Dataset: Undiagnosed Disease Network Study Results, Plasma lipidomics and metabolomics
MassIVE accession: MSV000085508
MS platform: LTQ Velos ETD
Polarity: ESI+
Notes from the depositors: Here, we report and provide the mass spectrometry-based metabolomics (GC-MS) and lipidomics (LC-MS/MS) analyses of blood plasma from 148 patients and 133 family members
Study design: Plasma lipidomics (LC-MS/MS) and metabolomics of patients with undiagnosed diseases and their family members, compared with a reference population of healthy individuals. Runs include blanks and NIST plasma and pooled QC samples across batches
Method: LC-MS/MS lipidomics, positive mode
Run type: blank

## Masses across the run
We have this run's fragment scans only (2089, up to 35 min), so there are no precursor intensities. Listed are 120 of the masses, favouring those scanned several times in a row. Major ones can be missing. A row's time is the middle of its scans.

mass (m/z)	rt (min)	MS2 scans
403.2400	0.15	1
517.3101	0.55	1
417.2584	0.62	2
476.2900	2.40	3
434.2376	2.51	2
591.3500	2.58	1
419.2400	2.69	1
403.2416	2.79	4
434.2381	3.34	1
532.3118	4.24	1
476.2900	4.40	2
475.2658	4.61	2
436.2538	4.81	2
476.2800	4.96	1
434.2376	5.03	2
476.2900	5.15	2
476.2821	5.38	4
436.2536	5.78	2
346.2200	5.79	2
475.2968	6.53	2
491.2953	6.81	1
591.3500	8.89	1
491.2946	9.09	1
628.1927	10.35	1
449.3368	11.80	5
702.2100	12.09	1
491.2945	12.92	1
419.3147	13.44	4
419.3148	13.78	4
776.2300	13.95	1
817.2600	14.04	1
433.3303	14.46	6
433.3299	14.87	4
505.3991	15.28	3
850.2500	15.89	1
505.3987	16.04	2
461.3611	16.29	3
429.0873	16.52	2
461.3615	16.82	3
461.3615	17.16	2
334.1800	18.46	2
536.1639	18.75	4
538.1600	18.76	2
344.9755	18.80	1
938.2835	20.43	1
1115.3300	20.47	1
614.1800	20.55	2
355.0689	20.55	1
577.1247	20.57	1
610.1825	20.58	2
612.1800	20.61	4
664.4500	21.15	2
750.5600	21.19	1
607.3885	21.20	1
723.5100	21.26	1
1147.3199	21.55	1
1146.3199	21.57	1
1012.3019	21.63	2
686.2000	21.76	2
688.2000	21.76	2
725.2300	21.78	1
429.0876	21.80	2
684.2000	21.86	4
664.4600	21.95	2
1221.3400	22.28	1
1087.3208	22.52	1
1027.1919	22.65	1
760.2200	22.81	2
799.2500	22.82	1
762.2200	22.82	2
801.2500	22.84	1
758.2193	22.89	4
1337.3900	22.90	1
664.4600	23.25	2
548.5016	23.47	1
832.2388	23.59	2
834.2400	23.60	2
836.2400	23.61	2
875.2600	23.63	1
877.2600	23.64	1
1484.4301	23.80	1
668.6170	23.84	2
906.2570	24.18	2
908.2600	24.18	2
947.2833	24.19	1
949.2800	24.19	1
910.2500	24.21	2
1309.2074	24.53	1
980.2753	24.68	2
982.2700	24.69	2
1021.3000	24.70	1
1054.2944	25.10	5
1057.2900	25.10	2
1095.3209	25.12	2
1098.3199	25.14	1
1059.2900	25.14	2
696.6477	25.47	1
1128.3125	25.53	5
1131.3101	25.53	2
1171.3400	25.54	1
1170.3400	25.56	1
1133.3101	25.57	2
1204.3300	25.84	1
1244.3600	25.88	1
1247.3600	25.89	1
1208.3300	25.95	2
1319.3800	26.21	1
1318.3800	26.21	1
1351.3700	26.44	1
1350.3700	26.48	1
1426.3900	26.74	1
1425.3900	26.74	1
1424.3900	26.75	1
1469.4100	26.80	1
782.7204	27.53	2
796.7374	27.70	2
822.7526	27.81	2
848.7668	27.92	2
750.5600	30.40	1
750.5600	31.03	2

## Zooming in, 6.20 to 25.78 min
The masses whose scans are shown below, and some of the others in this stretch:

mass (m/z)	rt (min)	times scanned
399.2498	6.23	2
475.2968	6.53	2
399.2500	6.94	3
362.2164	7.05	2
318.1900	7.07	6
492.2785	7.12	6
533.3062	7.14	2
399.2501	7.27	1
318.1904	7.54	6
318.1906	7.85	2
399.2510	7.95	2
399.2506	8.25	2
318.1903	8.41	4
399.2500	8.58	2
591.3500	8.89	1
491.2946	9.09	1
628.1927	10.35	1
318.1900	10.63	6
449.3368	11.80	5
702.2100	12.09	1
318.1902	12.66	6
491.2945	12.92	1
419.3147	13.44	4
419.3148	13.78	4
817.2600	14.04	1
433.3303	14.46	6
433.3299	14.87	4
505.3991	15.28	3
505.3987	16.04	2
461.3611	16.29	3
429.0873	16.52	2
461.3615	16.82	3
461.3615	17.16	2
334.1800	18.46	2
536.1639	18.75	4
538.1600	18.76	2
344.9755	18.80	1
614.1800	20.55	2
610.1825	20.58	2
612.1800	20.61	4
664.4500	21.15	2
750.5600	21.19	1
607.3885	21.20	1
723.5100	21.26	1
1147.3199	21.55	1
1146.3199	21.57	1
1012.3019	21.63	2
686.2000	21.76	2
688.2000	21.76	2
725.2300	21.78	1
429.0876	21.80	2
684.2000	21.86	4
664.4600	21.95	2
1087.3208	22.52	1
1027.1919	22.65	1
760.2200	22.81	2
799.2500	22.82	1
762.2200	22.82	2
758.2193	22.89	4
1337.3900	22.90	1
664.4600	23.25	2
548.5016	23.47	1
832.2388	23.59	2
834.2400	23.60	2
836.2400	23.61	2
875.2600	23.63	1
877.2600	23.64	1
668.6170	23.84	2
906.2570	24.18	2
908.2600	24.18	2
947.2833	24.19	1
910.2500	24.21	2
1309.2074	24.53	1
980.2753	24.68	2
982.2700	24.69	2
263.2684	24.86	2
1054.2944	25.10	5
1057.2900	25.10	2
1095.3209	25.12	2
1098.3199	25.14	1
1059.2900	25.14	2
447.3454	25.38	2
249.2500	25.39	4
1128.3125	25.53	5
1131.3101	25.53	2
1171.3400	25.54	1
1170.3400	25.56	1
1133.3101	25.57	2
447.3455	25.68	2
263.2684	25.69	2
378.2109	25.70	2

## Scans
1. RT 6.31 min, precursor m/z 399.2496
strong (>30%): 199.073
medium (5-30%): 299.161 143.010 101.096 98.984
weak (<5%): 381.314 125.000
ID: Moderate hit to Tri(butoxyethyl)phosphate, CCCCOCCOP(=O)(OCCOCCCC)OCCOCCCC; C18H39O7P as [M+H]+. The formula is firmer than the structure.
Fragment ions:
98.984: H4O4P+
101.096: C6H13O+
125.000: C2H6O4P+
143.010: C2H8O5P+
199.073: C6H16O5P+
299.161: C12H28O6P+

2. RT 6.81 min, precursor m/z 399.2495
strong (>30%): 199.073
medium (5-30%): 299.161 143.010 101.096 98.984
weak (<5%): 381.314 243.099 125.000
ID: [M+H]+ of C18H39O7P. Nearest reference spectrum Tri(butoxyethyl)phosphate, CCCCOCCOP(=O)(OCCOCCCC)OCCOCCCC; the fit is partial, so an isomer is as likely.
Fragment ions:
98.984: H4O4P+
101.096: C6H13O+
125.000: C2H6O4P+
143.010: C2H8O5P+
199.073: C6H16O5P+
243.099: C8H20O6P+
299.161: C12H28O6P+

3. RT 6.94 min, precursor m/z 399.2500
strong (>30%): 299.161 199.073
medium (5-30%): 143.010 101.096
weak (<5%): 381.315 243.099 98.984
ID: Neutral formula C18H39O7P ([M+H]+); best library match Tri(butoxyethyl)phosphate, SMILES CCCCOCCOP(=O)(OCCOCCCC)OCCOCCCC.
Fragment ions:
98.984: H4O4P+
101.096: C6H13O+
143.010: C2H8O5P+
199.073: C6H16O5P+
243.099: C8H20O6P+
299.161: C12H28O6P+

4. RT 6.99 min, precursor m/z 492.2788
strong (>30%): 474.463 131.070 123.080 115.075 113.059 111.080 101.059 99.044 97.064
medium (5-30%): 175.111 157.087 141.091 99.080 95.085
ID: Composition C23H42NO10+; not identified further. (p = 0.95).
Fragment ions:
95.085: C7H11+
97.064: C6H9O+
99.044: C5H7O2+
99.080: C6H11O+
101.059: C5H9O2+
111.080: C7H11O+
113.059: C6H9O2+
115.075: C6H11O2+
123.080: C8H11O+
131.070: C6H11O3+
141.091: C8H13O2+
157.087: C8H13O3+
175.111: C12H15O+

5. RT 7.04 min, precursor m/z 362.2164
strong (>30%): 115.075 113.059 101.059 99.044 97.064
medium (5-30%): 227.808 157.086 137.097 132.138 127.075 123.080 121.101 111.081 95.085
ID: Composition C17H32NO7+; not identified further. (p = 0.97).
Fragment ions:
95.085: C7H11+
97.064: C6H9O+
99.044: C5H7O2+
101.059: C5H9O2+
111.081: C7H11O+
113.059: C6H9O2+
115.075: C6H11O2+
121.101: C9H13+
123.080: C8H11O+
127.075: C7H11O2+
137.097: C9H13O+
157.086: C8H13O3+

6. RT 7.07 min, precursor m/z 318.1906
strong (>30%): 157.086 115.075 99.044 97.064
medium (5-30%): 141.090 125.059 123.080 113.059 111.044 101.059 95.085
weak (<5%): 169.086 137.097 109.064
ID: Ion C15H28NO6+, likely [M+NH4]+ of C15H24O6; structure open. (p = 0.93).
Fragment ions:
95.085: C7H11+
97.064: C6H9O+
99.044: C5H7O2+
101.059: C5H9O2+
109.064: C7H9O+
111.044: C6H7O2+
113.059: C6H9O2+
115.075: C6H11O2+
123.080: C8H11O+
125.059: C7H9O2+
137.097: C9H13O+
141.090: C8H13O2+
157.086: C8H13O3+
169.086: C9H13O3+

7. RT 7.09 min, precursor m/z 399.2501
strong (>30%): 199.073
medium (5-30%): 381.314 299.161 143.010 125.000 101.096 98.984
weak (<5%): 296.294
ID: C18H39O7P, [M+H]+: Tri(butoxyethyl)phosphate or an isomer (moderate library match). CCCCOCCOP(=O)(OCCOCCCC)OCCOCCCC.
Fragment ions:
98.984: H4O4P+
101.096: C6H13O+
125.000: C2H6O4P+
143.010: C2H8O5P+
199.073: C6H16O5P+
299.161: C12H28O6P+

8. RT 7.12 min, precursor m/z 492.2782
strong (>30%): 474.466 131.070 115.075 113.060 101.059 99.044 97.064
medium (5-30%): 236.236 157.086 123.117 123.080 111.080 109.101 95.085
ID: Composition C23H42NO10+; not identified further. (p = 0.95).
Fragment ions:
95.085: C7H11+
97.064: C6H9O+
99.044: C5H7O2+
101.059: C5H9O2+
109.101: C8H13+
111.080: C7H11O+
113.060: C6H9O2+
115.075: C6H11O2+
123.080: C8H11O+
123.117: C9H15+
131.070: C6H11O3+
157.086: C8H13O3+
236.236: C16H30N+

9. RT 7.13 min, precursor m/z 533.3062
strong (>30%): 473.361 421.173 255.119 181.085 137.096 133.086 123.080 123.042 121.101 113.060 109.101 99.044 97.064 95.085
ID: Composition C25H45N2O10+; not identified further. This ion alone may not settle the call. (p = 0.92).
Fragment ions:
95.085: C7H11+
97.064: C6H9O+
99.044: C5H7O2+
109.101: C8H13+
113.060: C6H9O2+
121.101: C9H13+
123.080: C8H11O+
133.086: C6H13O3+
137.096: C9H13O+
181.085: C10H13O3+
255.119: C8H19N2O7+

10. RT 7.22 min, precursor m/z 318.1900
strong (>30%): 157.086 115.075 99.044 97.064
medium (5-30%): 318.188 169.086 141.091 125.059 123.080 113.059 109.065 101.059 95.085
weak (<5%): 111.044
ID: Composition C15H28NO6+; not identified further. (p = 0.99).
Fragment ions:
95.085: C7H11+
97.064: C6H9O+
99.044: C5H7O2+
101.059: C5H9O2+
109.065: C7H9O+
111.044: C6H7O2+
113.059: C6H9O2+
115.075: C6H11O2+
123.080: C8H11O+
125.059: C7H9O2+
141.091: C8H13O2+
157.086: C8H13O3+
169.086: C9H13O3+
318.188: C15H28NO6+ (precursor)

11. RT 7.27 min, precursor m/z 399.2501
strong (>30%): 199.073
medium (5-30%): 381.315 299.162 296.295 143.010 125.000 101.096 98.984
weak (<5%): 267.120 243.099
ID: Level 3: C18H39O7P | [M+H]+ | Tri(butoxyethyl)phosphate or isomer | CCCCOCCOP(=O)(OCCOCCCC)OCCOCCCC.
Fragment ions:
98.984: H4O4P+
101.096: C6H13O+
125.000: C2H6O4P+
143.010: C2H8O5P+
199.073: C6H16O5P+
243.099: C8H20O6P+
299.162: C12H28O6P+

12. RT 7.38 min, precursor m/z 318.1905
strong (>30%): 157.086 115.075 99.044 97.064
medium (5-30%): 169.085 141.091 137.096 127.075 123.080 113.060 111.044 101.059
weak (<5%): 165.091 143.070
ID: Composition C15H28NO6+; not identified further. (p = 0.99).
Fragment ions:
97.064: C6H9O+
99.044: C5H7O2+
101.059: C5H9O2+
111.044: C6H7O2+
113.060: C6H9O2+
115.075: C6H11O2+
123.080: C8H11O+
127.075: C7H11O2+
137.096: C9H13O+
141.091: C8H13O2+
143.070: C7H11O3+
157.086: C8H13O3+
165.091: C10H13O2+
169.085: C9H13O3+

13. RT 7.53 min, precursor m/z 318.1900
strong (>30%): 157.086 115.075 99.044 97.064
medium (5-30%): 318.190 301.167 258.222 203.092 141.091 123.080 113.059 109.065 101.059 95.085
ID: Ion C15H28NO6+, likely [M+NH4]+ of C15H24O6; structure open. (p = 0.93).
Fragment ions:
95.085: C7H11+
97.064: C6H9O+
99.044: C5H7O2+
101.059: C5H9O2+
109.065: C7H9O+
113.059: C6H9O2+
115.075: C6H11O2+
123.080: C8H11O+
141.091: C8H13O2+
157.086: C8H13O3+
203.092: C9H15O5+
318.190: C15H28NO6+ (precursor)

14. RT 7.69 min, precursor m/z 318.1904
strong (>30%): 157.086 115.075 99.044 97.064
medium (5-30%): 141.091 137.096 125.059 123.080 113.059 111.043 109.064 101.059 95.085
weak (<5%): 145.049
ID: Composition C15H28NO6+; not identified further. (p = 0.98).
Fragment ions:
95.085: C7H11+
97.064: C6H9O+
99.044: C5H7O2+
101.059: C5H9O2+
109.064: C7H9O+
111.043: C6H7O2+
113.059: C6H9O2+
115.075: C6H11O2+
123.080: C8H11O+
125.059: C7H9O2+
137.096: C9H13O+
141.091: C8H13O2+
145.049: C6H9O4+
157.086: C8H13O3+

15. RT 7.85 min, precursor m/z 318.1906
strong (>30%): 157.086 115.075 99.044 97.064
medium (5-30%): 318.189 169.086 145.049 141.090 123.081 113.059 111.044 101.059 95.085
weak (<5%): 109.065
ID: Ion C15H28NO6+, likely [M+NH4]+ of C15H24O6; structure open. (p = 0.93).
Fragment ions:
95.085: C7H11+
97.064: C6H9O+
99.044: C5H7O2+
101.059: C5H9O2+
109.065: C7H9O+
111.044: C6H7O2+
113.059: C6H9O2+
115.075: C6H11O2+
123.081: C8H11O+
141.090: C8H13O2+
145.049: C6H9O4+
157.086: C8H13O3+
169.086: C9H13O3+
318.189: C15H28NO6+ (precursor)

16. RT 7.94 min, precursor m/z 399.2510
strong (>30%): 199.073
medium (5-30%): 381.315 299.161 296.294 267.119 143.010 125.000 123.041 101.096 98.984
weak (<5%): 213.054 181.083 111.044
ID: Formula C18H39O7P, ion [M+H]+. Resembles Tri(butoxyethyl)phosphate (CCCCOCCOP(=O)(OCCOCCCC)OCCOCCCC) but not peak for peak; possibly an isomer.
Fragment ions:
98.984: H4O4P+
101.096: C6H13O+
125.000: C2H6O4P+
143.010: C2H8O5P+
199.073: C6H16O5P+
299.161: C12H28O6P+

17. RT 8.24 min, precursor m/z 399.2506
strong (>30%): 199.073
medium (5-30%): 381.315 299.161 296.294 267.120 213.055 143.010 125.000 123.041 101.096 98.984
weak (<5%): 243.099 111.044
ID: Tentative: Tri(butoxyethyl)phosphate (C18H39O7P, [M+H]+), CCCCOCCOP(=O)(OCCOCCCC)OCCOCCCC, or a close isomer.
Fragment ions:
98.984: H4O4P+
101.096: C6H13O+
125.000: C2H6O4P+
143.010: C2H8O5P+
199.073: C6H16O5P+
243.099: C8H20O6P+
299.161: C12H28O6P+

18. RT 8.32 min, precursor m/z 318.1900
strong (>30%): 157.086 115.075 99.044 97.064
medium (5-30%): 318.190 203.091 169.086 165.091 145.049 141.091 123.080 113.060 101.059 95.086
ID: Composition C15H28NO6+; not identified further. (p = 0.99).
Fragment ions:
95.086: C7H11+
97.064: C6H9O+
99.044: C5H7O2+
101.059: C5H9O2+
113.060: C6H9O2+
115.075: C6H11O2+
123.080: C8H11O+
141.091: C8H13O2+
145.049: C6H9O4+
157.086: C8H13O3+
165.091: C10H13O2+
169.086: C9H13O3+
203.091: C9H15O5+
318.190: C15H28NO6+ (precursor)

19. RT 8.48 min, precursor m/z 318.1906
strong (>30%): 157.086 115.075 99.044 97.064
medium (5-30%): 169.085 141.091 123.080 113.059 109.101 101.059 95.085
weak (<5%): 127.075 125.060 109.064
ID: Composition C15H28NO6+; not identified further. (p = 0.98).
Fragment ions:
95.085: C7H11+
97.064: C6H9O+
99.044: C5H7O2+
101.059: C5H9O2+
109.064: C7H9O+
109.101: C8H13+
113.059: C6H9O2+
115.075: C6H11O2+
123.080: C8H11O+
125.060: C7H9O2+
127.075: C7H11O2+
141.091: C8H13O2+
157.086: C8H13O3+
169.085: C9H13O3+

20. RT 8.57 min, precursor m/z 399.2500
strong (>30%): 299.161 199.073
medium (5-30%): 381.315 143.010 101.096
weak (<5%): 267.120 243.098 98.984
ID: [M+H]+ of C18H39O7P. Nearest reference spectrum Tri(butoxyethyl)phosphate, CCCCOCCOP(=O)(OCCOCCCC)OCCOCCCC; the fit is partial, so an isomer is as likely.
Fragment ions:
98.984: H4O4P+
101.096: C6H13O+
143.010: C2H8O5P+
199.073: C6H16O5P+
243.098: C8H20O6P+
299.161: C12H28O6P+

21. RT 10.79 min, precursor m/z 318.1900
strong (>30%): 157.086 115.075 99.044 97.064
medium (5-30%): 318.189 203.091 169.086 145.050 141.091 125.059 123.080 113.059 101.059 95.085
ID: Composition C15H28NO6+; not identified further. (p = 0.99).
Fragment ions:
95.085: C7H11+
97.064: C6H9O+
99.044: C5H7O2+
101.059: C5H9O2+
113.059: C6H9O2+
115.075: C6H11O2+
123.080: C8H11O+
125.059: C7H9O2+
141.091: C8H13O2+
145.050: C6H9O4+
157.086: C8H13O3+
169.086: C9H13O3+
203.091: C9H15O5+
318.189: C15H28NO6+ (precursor)

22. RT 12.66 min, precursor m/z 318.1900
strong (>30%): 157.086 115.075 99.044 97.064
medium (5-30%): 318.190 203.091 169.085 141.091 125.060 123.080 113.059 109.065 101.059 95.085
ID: Composition C15H28NO6+; not identified further. (p = 0.99).
Fragment ions:
95.085: C7H11+
97.064: C6H9O+
99.044: C5H7O2+
101.059: C5H9O2+
109.065: C7H9O+
113.059: C6H9O2+
115.075: C6H11O2+
123.080: C8H11O+
125.060: C7H9O2+
141.091: C8H13O2+
157.086: C8H13O3+
169.085: C9H13O3+
203.091: C9H15O5+
318.190: C15H28NO6+ (precursor)

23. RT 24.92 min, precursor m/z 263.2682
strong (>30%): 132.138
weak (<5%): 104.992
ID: Best ion formula, uncertain: C14H35N2O2+. (p = 0.74).
Fragment ions:
132.138: C7H18NO+

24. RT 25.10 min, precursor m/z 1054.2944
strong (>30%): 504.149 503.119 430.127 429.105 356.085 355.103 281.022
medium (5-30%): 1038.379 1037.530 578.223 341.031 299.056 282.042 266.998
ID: Likely siloxane background ion. A better scan would help confirm this. (p = 0.93)

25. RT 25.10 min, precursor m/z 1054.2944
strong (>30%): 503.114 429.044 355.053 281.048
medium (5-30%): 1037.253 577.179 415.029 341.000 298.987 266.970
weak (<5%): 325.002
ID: Likely siloxane background ion. A better scan would help confirm this. (p = 0.93)

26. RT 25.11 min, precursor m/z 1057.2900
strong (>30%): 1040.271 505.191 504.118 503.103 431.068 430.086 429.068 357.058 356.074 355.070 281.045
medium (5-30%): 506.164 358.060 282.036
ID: Likely siloxane background ion. A better scan would help confirm this. (p = 0.93)

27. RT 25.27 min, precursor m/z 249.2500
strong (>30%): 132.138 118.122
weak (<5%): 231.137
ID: Unassigned.

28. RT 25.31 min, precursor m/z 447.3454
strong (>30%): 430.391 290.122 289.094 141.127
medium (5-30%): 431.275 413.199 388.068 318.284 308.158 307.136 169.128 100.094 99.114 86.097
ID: Best ion formula, uncertain: C28H47O4+. Much of the strong signal is not assigned to this ion.

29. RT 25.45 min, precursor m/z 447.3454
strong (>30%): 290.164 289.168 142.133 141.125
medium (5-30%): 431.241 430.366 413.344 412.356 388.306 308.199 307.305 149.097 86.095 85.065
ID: Best ion formula, uncertain: C28H47O4+. A better scan would help confirm this. Much of the strong signal is not assigned to this ion.

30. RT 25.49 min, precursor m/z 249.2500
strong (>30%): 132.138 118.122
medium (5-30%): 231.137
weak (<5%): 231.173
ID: Unknown.

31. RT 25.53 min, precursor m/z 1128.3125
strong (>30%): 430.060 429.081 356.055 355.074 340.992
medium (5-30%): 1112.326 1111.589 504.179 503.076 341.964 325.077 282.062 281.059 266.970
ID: Likely siloxane background ion. A better scan would help confirm this. (p = 0.93)

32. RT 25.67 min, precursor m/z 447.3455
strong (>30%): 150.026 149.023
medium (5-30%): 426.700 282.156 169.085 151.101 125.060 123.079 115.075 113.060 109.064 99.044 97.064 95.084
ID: Ion C28H47O4+, likely [M+H]+ of C28H46O4; structure open. (p = 0.74). Likely class: Benzene and substituted derivatives.
Fragment ions:
95.084: C7H11+
97.064: C6H9O+
99.044: C5H7O2+
109.064: C7H9O+
113.060: C6H9O2+
115.075: C6H11O2+
125.060: C7H9O2+
149.023: C8H5O3+
169.085: C9H13O3+

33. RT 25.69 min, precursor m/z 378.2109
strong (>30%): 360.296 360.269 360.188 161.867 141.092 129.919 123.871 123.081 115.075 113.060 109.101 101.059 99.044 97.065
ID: Best ion formula, uncertain: C17H32NO8+. A better scan would help confirm this. (p = 0.73).
Fragment ions:
97.065: C6H9O+
99.044: C5H7O2+
101.059: C5H9O2+
109.101: C8H13+
113.060: C6H9O2+
115.075: C6H11O2+
123.081: C8H11O+

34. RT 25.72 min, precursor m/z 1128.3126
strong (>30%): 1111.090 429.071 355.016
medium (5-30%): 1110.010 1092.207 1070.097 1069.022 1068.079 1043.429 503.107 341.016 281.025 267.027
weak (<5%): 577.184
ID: Likely siloxane background ion. A better scan would help confirm this. (p = 0.93)

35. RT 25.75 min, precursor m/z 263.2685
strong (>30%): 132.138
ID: Best ion formula, uncertain: C14H35N2O2+. (p = 0.74).
Fragment ions:
132.138: C7H18NO+

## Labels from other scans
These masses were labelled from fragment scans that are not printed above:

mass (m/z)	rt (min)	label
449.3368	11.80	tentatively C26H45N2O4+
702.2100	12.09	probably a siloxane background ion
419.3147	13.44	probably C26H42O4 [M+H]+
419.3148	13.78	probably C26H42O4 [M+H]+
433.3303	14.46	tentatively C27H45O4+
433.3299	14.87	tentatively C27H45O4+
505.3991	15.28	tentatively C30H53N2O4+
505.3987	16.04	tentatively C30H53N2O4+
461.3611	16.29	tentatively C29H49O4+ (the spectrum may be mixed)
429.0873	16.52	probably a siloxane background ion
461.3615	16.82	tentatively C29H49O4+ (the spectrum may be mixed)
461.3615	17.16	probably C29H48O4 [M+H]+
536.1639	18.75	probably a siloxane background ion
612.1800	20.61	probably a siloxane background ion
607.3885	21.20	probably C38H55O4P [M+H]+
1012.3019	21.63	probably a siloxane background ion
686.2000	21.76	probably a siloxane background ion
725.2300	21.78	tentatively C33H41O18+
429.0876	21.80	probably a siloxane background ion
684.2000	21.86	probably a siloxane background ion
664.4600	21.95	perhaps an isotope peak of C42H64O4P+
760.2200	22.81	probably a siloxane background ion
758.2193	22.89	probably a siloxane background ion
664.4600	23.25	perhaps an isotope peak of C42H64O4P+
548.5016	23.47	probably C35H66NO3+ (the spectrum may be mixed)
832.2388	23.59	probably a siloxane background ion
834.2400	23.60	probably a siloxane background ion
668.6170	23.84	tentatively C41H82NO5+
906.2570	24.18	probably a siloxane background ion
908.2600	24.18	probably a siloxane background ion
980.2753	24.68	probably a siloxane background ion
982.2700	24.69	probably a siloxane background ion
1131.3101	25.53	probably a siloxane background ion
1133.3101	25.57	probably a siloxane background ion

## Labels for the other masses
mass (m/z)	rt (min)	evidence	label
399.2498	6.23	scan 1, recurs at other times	tentatively Tri(butoxyethyl)phosphate or an isomer, C18H39O7P [M+H]+, usually a lab contaminant (perhaps background, or a peak's tail)
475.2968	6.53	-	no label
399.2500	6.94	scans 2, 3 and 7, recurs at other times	putatively Tri(butoxyethyl)phosphate, C18H39O7P [M+H]+, usually a lab contaminant (perhaps background, or a peak's tail)
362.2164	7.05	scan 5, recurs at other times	C17H32NO7+ (perhaps background, or a peak's tail)
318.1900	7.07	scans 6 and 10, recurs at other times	probably C15H24O6 [M+NH4]+ (perhaps background, or a peak's tail)
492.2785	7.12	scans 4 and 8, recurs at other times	C23H42NO10+ (perhaps background, or a peak's tail)
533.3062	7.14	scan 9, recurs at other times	probably C25H45N2O10+ (perhaps background, or a peak's tail)
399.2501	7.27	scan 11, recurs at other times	tentatively Tri(butoxyethyl)phosphate or an isomer, C18H39O7P [M+H]+, usually a lab contaminant (perhaps background, or a peak's tail)
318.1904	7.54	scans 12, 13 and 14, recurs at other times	probably C15H24O6 [M+NH4]+ (perhaps background, or a peak's tail)
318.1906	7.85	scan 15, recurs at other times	probably C15H24O6 [M+NH4]+ (perhaps background, or a peak's tail)
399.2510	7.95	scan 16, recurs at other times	tentatively Tri(butoxyethyl)phosphate or an isomer, C18H39O7P [M+H]+, usually a lab contaminant (perhaps background, or a peak's tail)
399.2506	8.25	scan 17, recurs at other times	tentatively Tri(butoxyethyl)phosphate or an isomer, C18H39O7P [M+H]+, usually a lab contaminant (perhaps background, or a peak's tail)
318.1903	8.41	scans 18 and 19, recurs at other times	C15H28NO6+ (perhaps background, or a peak's tail)
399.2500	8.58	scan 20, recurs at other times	tentatively Tri(butoxyethyl)phosphate or an isomer, C18H39O7P [M+H]+, usually a lab contaminant (perhaps background, or a peak's tail)
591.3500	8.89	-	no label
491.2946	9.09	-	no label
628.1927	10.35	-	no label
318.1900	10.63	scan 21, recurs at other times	C15H28NO6+ (perhaps background, or a peak's tail)
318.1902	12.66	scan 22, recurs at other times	C15H28NO6+ (perhaps background, or a peak's tail)
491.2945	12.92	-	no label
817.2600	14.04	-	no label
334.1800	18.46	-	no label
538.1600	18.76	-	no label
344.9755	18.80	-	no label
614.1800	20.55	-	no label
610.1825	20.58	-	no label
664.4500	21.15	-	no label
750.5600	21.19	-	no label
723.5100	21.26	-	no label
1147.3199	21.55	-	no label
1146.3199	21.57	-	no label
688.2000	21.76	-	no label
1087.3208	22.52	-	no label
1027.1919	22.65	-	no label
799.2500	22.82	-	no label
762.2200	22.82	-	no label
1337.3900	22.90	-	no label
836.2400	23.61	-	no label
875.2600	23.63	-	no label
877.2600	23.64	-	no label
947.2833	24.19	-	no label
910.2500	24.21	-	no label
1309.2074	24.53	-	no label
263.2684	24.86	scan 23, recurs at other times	tentatively C14H35N2O2+ (perhaps background, or a peak's tail)
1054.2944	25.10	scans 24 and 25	probably a siloxane background ion
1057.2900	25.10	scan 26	probably a siloxane background ion
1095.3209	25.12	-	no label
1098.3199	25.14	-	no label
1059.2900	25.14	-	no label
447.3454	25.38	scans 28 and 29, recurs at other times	tentatively C28H47O4+ (the spectrum may be mixed) (perhaps background, or a peak's tail)
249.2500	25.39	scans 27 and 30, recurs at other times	no label (perhaps background, or a peak's tail)
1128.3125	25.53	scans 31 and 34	probably a siloxane background ion
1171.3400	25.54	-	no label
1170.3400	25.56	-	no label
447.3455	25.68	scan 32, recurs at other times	probably C28H46O4 [M+H]+ (perhaps background, or a peak's tail)
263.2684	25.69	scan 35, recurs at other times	tentatively C14H35N2O2+ (perhaps background, or a peak's tail)
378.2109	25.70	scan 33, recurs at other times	tentatively C17H32NO8+ (perhaps background, or a peak's tail)